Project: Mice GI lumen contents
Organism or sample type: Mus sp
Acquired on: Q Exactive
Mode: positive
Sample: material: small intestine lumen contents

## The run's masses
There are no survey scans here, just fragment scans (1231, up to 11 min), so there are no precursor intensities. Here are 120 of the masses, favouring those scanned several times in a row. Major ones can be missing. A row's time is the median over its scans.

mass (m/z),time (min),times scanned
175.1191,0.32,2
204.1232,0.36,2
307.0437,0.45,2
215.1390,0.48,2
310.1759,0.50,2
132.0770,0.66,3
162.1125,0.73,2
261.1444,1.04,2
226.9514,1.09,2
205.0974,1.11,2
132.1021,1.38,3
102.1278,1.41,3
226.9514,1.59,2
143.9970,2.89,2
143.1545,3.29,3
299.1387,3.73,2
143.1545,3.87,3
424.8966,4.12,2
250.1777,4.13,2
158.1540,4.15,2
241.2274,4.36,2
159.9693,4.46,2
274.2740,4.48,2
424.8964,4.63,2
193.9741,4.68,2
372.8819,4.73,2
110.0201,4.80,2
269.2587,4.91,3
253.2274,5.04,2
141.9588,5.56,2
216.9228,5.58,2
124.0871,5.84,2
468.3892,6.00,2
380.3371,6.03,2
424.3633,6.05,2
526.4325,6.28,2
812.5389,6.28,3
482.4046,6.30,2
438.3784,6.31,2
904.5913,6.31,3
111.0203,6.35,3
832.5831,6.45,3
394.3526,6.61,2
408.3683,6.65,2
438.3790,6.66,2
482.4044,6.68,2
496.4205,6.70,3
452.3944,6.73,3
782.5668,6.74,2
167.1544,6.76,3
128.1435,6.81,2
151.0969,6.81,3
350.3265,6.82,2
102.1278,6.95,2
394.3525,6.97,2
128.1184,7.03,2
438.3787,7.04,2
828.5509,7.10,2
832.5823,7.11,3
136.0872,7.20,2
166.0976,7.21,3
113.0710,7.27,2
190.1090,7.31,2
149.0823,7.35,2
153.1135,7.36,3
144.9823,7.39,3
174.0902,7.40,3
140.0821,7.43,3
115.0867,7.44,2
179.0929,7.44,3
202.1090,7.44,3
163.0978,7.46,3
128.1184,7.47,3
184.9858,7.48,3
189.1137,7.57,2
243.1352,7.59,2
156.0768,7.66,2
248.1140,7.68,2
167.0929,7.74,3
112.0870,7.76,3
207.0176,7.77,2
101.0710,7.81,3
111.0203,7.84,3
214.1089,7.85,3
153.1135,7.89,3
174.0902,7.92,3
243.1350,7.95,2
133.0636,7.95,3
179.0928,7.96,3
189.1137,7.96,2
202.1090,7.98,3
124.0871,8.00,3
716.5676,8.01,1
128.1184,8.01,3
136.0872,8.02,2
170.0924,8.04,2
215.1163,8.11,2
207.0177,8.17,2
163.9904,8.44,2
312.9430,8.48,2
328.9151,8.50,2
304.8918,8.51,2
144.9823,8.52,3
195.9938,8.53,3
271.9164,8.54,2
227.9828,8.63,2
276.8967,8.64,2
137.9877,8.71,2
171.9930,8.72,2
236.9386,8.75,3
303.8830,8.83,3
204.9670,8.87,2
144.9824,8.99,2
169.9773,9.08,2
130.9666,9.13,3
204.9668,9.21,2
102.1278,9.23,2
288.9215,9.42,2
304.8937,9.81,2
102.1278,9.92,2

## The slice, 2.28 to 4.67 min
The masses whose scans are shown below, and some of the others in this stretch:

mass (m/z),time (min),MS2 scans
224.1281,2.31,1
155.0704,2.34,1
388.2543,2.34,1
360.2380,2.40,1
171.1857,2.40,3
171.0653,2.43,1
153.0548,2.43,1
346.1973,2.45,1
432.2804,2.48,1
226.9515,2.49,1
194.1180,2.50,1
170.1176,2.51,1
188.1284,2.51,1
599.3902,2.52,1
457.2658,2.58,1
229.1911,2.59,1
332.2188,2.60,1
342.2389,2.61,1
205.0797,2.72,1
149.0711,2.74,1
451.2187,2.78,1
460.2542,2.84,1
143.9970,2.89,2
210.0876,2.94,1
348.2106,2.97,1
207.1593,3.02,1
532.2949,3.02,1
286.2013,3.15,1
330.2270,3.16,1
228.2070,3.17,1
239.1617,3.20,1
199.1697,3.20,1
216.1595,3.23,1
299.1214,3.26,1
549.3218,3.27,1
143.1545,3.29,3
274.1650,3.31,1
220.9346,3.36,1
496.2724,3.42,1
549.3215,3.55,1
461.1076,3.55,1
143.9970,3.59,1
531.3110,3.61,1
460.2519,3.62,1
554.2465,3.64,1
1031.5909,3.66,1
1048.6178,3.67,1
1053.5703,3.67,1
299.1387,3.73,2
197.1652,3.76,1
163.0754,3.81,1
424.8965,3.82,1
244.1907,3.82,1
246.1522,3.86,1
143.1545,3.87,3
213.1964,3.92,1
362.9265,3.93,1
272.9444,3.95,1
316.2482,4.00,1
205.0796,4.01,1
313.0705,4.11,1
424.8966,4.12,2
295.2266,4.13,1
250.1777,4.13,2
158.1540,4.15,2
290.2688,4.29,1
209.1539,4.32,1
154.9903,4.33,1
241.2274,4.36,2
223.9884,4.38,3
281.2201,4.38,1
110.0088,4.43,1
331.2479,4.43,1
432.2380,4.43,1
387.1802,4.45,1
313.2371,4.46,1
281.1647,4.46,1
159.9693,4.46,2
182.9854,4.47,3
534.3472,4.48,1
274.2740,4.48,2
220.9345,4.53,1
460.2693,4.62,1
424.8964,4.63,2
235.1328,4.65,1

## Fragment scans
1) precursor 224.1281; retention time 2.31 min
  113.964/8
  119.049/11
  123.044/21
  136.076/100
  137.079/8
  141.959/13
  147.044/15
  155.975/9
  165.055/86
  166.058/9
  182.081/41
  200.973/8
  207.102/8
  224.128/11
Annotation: Ion formula C12H18NO3+; adduct and structure open. Class: Carboxylic acids and derivatives.

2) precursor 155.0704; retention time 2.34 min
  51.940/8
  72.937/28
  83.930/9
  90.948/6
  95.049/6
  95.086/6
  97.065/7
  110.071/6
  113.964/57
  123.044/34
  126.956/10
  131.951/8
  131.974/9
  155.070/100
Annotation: Mass differences fit CH4O to 123.044, C2H4O2 to 95.049. Ion formula probably C8H11O3+. The call may need more than this one scan.

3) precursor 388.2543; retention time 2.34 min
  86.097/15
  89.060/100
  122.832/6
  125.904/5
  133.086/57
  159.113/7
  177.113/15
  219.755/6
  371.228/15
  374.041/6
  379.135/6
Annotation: Mass differences fit NH3 to 371.228. [M+NH4]+ of C16H34O9, probably Octaethylene glycol, OCCOCCOCCOCCOCCOCCOCCOCCO.
Possible structures for C16H34O9 [M+NH4]+ (probability): Octaethylene glycol, OCCOCCOCCOCCOCCOCCOCCOCCO (88%) | something else (12%)

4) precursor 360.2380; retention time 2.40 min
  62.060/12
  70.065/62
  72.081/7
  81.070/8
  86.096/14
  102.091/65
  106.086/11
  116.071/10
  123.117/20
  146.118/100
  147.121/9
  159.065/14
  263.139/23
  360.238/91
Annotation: C18H34NO6+; most likely C18H33NO6 as [M+H]+. No structure assigned. This scan alone may not settle the call.

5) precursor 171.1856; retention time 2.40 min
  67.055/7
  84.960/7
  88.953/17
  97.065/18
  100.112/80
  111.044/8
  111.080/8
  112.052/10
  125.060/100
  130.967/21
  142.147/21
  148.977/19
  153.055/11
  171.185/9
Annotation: C10H23N2+; most likely C10H22N2 as [M+H]+. No structure assigned. Some main peaks are unassigned, so the spectrum may be mixed.

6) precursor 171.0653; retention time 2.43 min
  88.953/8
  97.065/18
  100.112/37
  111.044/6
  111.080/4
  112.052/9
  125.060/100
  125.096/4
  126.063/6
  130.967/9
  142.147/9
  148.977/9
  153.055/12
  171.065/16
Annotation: Mass differences fit H2O to 153.055, CH2O2 to 125.060, C2H2O3 to 97.065. [M+H]+ of C8H10O4; a weak lead is Penicillic acid, C=C(C)C(=O)C(=CC(=O)O)OC or something close to it.
Possible structures for C8H10O4 [M+H]+ (probability): Penicillic acid, C=C(C)C(=O)C(=CC(=O)O)OC (36%) | 5-hydroxy-4-methoxy-5-prop-1-en-2-ylfuran-2-one, C=C(C)C1(O)OC(=O)C=C1OC (10%) | 2-methoxy-4-methyl-3-oxocyclopentene-1-carboxylic acid, COC1=C(C(=O)O)CC(C)C1=O (5%) | Aspersclerotiorone G, C=C(OC)C1(O)OC(=O)C=C1C (4%) | something else (45%)

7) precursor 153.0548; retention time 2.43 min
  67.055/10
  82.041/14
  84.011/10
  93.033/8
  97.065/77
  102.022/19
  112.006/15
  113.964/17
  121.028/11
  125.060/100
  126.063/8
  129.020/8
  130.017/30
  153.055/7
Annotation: Comes out with scan 6, and together they fit one molecule, C8H10O4, as [M+H]+ there and [M+H-H2O]+ here. That would make the ion C8H9O3+.

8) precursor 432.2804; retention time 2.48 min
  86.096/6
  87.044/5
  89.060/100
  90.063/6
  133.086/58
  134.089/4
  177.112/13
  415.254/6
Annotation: [M+NH4]+ of C18H38O10, probably Nonaethylene glycol, OCCOCCOCCOCCOCCOCCOCCOCCOCCO.
Possible structures for C18H38O10 [M+NH4]+ (probability): Nonaethylene glycol, OCCOCCOCCOCCOCCOCCOCCOCCOCCO (86%) | something else (14%)

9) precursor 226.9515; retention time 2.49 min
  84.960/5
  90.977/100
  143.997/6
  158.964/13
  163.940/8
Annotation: Likely salt cluster ion.

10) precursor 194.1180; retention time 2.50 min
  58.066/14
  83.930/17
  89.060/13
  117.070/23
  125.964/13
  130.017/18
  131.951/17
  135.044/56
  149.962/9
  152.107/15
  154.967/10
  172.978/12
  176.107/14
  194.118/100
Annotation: Mass differences fit H2O to 176.107, C2H2O to 152.107, C3H9N to 135.044. Ion formula probably C11H16NO2+.

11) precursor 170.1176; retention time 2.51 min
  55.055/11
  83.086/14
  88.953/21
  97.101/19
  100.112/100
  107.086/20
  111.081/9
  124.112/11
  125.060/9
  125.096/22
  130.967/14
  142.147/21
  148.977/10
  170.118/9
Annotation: Mass differences fit CH3NO to 125.096, CH2O2 to 124.112. C9H16NO2+; most likely C9H15NO2 as [M+H]+. No structure assigned.

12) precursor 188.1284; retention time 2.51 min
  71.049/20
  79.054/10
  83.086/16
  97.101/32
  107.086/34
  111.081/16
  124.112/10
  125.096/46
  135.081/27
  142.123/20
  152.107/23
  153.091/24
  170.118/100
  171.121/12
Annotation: Mass differences fit H2O to 170.118, H2O + NH3 to 153.091, 2 H2O to 152.107, CH2O2 to 142.123. Tentatively 9-amino-9-oxononanoic acid, NC(=O)CCCCCCCC(=O)O (C9H17NO3, [M+H]+).
Possible structures for C9H17NO3 [M+H]+ (probability): 9-amino-9-oxononanoic acid, NC(=O)CCCCCCCC(=O)O (51%) | 8-amino-7-oxononanoic acid, CC(N)C(=O)CCCCCC(=O)O (7%) | 8-amino-2-methyl-8-oxooctanoic acid, CC(CCCCCC(N)=O)C(=O)O (5%) | something else (37%)

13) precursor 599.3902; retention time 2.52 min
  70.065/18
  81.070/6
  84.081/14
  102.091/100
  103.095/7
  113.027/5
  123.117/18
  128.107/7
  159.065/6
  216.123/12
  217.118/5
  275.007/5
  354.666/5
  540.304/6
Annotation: Low-mass fragments fit 128.107 C7H14NO+, 123.117 C9H15+, 102.091 C5H12NO+, 84.081 C5H10N+, 70.065 C4H8N+. Commonly read as 70.065 (proline immonium), though other structures fit. Candidate ion formulas, none certain: C31H55N2O9+ 0.54.

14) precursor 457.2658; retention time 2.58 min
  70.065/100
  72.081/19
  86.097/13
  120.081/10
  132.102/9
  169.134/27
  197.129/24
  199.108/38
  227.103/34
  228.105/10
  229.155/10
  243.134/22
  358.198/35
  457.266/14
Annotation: Ion formula probably C21H37N4O7+.

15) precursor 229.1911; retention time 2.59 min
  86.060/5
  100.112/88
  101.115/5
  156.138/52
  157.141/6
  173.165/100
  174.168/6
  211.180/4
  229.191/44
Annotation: [M+H]+ of C12H24N2O2, probably N-[6-(propanoylamino)hexyl]propanamide, CCC(=O)NCCCCCCNC(=O)CC.
Possible structures for C12H24N2O2 [M+H]+ (probability): N-[6-(propanoylamino)hexyl]propanamide, CCC(=O)NCCCCCCNC(=O)CC (74%) | something else (26%)

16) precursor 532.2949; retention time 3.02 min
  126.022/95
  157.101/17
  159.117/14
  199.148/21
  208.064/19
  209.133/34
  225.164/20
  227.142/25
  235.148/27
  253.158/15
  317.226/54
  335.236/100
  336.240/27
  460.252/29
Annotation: Level 3: related to the [M+H]+ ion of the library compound, CC(CCC(=O)NCCS(=O)(=O)O)C1CCC2C3C(O)CC4CC(=O)CCC4(C)C3CC(O)C12C, with +H2O (+18.0106 Da). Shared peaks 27, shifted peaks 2. Ion formula C26H46NO8S+. Probably water added: a hydrated form, or a less dehydrated ion of the same compound; the site is not known. Treat the relationship as a lead only.

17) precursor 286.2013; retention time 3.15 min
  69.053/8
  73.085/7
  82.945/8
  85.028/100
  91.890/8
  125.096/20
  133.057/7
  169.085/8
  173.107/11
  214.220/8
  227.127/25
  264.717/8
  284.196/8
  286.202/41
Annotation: Ion formula C15H28NO4+; adduct and structure open.

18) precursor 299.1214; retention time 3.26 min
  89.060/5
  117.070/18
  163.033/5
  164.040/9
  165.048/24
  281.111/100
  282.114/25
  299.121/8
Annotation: C17H19N2OS+; most likely C17H18N2OS as [M+H]+. No structure assigned. Class: Benzimidazoles.
Possible structures for C17H18N2OS [M+H]+ (probability): Cc1ccc2nc(SCC(C)(O)c3ccccc3)[nH]c2c1 (23%) | something else (77%)

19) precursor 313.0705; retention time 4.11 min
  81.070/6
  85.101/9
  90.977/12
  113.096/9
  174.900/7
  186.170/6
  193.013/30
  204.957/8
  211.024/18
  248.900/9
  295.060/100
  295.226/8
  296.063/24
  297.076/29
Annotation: C17H13O6+; most likely C17H12O6 as [M+H]+. No structure assigned.

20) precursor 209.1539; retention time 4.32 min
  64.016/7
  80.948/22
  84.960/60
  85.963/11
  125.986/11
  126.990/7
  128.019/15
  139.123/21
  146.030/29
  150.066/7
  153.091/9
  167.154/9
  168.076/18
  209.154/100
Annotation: Mass differences fit C4H8 to 153.091. Ion formula probably C13H21O2+. The call may need more than this one scan. Some main peaks are unassigned, so the spectrum may be mixed.

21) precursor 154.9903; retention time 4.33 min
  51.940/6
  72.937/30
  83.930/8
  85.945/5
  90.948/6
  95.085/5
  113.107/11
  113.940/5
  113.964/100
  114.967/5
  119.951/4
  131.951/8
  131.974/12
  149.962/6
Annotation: Likely inorganic or metal-containing ion.

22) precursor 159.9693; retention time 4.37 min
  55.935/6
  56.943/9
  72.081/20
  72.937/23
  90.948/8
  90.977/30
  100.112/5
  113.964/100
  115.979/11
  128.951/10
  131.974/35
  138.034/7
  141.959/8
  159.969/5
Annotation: Likely inorganic or metal-containing ion.

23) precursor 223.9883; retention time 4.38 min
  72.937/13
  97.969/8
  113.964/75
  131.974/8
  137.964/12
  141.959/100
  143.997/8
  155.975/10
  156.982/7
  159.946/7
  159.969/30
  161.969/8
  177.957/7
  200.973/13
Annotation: Likely inorganic or metal-containing ion.

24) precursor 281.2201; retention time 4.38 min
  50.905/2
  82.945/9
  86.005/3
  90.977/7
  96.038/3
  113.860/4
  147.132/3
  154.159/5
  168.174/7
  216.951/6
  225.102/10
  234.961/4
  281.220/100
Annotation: Ion formula C14H30N2NaO2+; adduct and structure open. This ion alone may not settle the call.

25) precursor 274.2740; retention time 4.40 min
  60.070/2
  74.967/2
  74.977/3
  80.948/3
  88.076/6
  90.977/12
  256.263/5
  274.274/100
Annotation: Mass differences fit H2O to 256.263. Ion formula C16H36NO2+; adduct and structure open. This scan alone may not settle the call.

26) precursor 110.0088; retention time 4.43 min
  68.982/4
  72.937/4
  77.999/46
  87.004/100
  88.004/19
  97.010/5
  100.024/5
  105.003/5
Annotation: Probably not a sample metabolite as such: magnesium adduct ion, MgC3H4NO2+.

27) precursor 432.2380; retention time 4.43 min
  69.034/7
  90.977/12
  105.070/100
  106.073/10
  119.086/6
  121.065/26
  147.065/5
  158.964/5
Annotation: C24H34NO6+; most likely C24H30O6 as [M+NH4]+. No structure assigned.

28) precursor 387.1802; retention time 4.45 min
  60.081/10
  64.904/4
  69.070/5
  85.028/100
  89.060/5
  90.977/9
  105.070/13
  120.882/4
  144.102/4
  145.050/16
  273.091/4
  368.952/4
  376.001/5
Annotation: Ion formula probably C22H27O6+.
Possible structures for C22H26O6 [M+H]+ (probability): Cc1ccc(C2OC3COC(c4ccc(C)cc4)OC3C(C(O)CO)O2)cc1 (46%) | Cc1ccccc1C1OC2COC(c3ccccc3C)OC2C(C(O)CO)O1 (3%) | Cc1ccc(C2OCC(C(O)C(O)C3COC(c4ccc(C)cc4)O3)O2)cc1 (3%) | something else (48%)

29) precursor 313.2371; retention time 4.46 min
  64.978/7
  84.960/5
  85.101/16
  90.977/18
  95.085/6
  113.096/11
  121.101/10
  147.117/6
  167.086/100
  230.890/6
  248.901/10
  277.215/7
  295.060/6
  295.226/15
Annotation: Mass differences fit H2O to 295.226. Ion formula probably C18H33O4+.

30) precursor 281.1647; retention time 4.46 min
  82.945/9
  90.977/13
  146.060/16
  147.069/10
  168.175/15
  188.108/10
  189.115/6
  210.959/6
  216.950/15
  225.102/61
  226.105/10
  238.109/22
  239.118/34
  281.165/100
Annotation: Mass differences fit C3H6 to 239.118, C4H8 to 225.102. Ion formula probably C18H21N2O+.

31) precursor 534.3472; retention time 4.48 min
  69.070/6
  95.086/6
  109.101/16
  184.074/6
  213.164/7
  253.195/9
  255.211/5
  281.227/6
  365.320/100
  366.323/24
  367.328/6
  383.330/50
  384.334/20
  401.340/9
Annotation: Low-mass fragments fit 109.101 C8H13+, 95.086 C7H11+, 69.070 C5H9+.

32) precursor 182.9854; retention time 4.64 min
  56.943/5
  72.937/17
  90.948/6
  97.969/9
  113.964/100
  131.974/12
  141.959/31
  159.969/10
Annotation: Likely inorganic or metal-containing ion.

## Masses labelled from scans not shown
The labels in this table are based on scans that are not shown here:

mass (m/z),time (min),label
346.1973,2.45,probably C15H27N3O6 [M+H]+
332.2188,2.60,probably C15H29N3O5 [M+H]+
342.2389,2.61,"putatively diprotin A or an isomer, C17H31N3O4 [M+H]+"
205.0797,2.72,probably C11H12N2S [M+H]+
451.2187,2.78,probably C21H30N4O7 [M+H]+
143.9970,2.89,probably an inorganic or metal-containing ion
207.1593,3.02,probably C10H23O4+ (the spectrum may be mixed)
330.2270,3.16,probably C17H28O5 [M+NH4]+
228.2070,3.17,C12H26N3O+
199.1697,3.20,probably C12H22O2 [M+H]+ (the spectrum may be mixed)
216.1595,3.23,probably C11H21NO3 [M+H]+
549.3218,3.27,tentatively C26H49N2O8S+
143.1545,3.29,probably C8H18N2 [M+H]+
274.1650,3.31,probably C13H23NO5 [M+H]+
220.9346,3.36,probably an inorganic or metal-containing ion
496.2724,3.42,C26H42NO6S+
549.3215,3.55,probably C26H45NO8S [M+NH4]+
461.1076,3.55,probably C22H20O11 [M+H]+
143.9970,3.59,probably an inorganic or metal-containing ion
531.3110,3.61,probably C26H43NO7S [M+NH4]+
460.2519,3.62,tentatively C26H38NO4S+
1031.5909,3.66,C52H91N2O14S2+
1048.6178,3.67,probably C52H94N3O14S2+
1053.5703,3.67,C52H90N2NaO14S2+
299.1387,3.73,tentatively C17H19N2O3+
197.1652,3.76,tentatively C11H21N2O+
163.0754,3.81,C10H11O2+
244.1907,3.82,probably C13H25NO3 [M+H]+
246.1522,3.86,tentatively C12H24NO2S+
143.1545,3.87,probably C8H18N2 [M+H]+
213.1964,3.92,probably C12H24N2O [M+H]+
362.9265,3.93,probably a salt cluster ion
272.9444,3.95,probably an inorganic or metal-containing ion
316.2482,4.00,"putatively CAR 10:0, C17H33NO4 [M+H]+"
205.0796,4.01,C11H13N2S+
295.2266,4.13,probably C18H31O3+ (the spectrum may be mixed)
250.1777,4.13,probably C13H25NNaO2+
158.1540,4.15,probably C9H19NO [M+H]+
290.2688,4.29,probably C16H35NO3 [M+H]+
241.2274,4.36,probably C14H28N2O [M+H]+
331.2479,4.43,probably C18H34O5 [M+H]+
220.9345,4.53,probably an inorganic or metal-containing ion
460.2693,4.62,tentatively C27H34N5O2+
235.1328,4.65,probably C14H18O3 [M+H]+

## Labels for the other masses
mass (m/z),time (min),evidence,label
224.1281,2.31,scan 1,C12H18NO3+
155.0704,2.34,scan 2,tentatively C8H11O3+
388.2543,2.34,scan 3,"likely Octaethylene glycol, C16H34O9 [M+NH4]+, usually a lab contaminant"
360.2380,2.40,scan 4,probably C18H33NO6 [M+H]+
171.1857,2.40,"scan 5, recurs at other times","probably C10H22N2 [M+H]+ (the spectrum may be mixed) (perhaps background, or a peak's tail)"
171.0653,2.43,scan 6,"tentatively Penicillic acid or an isomer, C8H10O4 [M+H]+"
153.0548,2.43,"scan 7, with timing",probably [M+H-H2O]+ of the molecule that gives 171.0653 (tentatively Penicillic acid or an isomer)
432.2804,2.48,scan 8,"likely Nonaethylene glycol, C18H38O10 [M+NH4]+, usually a lab contaminant"
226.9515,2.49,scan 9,probably a salt cluster ion
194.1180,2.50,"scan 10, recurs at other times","tentatively C11H16NO2+ (perhaps background, or a peak's tail)"
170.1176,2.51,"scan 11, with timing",probably [M+H-H2O]+ of the molecule that gives 188.1284 (tentatively 9-amino-9-oxononanoic acid)
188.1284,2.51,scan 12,"tentatively 9-amino-9-oxononanoic acid, C9H17NO3 [M+H]+"
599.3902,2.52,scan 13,no label
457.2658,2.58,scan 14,tentatively C21H37N4O7+
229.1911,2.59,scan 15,"likely N-[6-(propanoylamino)hexyl]propanamide, C12H24N2O2 [M+H]+"
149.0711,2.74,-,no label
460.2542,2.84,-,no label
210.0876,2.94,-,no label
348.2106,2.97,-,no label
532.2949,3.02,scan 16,C26H46NO8S+
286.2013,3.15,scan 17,C15H28NO4+
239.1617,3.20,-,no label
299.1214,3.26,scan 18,probably C17H18N2OS [M+H]+
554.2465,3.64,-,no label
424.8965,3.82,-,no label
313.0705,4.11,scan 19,probably C17H12O6 [M+H]+
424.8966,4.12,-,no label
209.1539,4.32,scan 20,tentatively C13H21O2+ (the spectrum may be mixed)
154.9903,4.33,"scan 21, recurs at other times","probably an inorganic or metal-containing ion (perhaps background, or a peak's tail)"
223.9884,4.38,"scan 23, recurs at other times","probably an inorganic or metal-containing ion (perhaps background, or a peak's tail)"
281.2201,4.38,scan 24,probably C14H30N2NaO2+
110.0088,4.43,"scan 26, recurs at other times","probably a magnesium adduct ion (perhaps background, or a peak's tail)"
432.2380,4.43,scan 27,probably C24H30O6 [M+NH4]+
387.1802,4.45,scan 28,tentatively C22H27O6+
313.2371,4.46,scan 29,tentatively C18H33O4+
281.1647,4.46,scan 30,tentatively C18H21N2O+
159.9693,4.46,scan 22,probably an inorganic or metal-containing ion
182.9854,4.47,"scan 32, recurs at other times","probably an inorganic or metal-containing ion (perhaps background, or a peak's tail)"
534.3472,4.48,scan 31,no label
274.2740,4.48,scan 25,probably C16H36NO2+
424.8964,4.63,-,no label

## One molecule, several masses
- At 2.43 min, 2 masses probably come from one molecule, tentatively Penicillic acid or an isomer (C8H10O4): 171.0653 [M+H]+ and 153.0548 [M+H-H2O]+.
- At 2.51 min, 2 masses probably come from one molecule, tentatively 9-amino-9-oxononanoic acid (C9H17NO3): 188.1284 [M+H]+ and 170.1176 [M+H-H2O]+.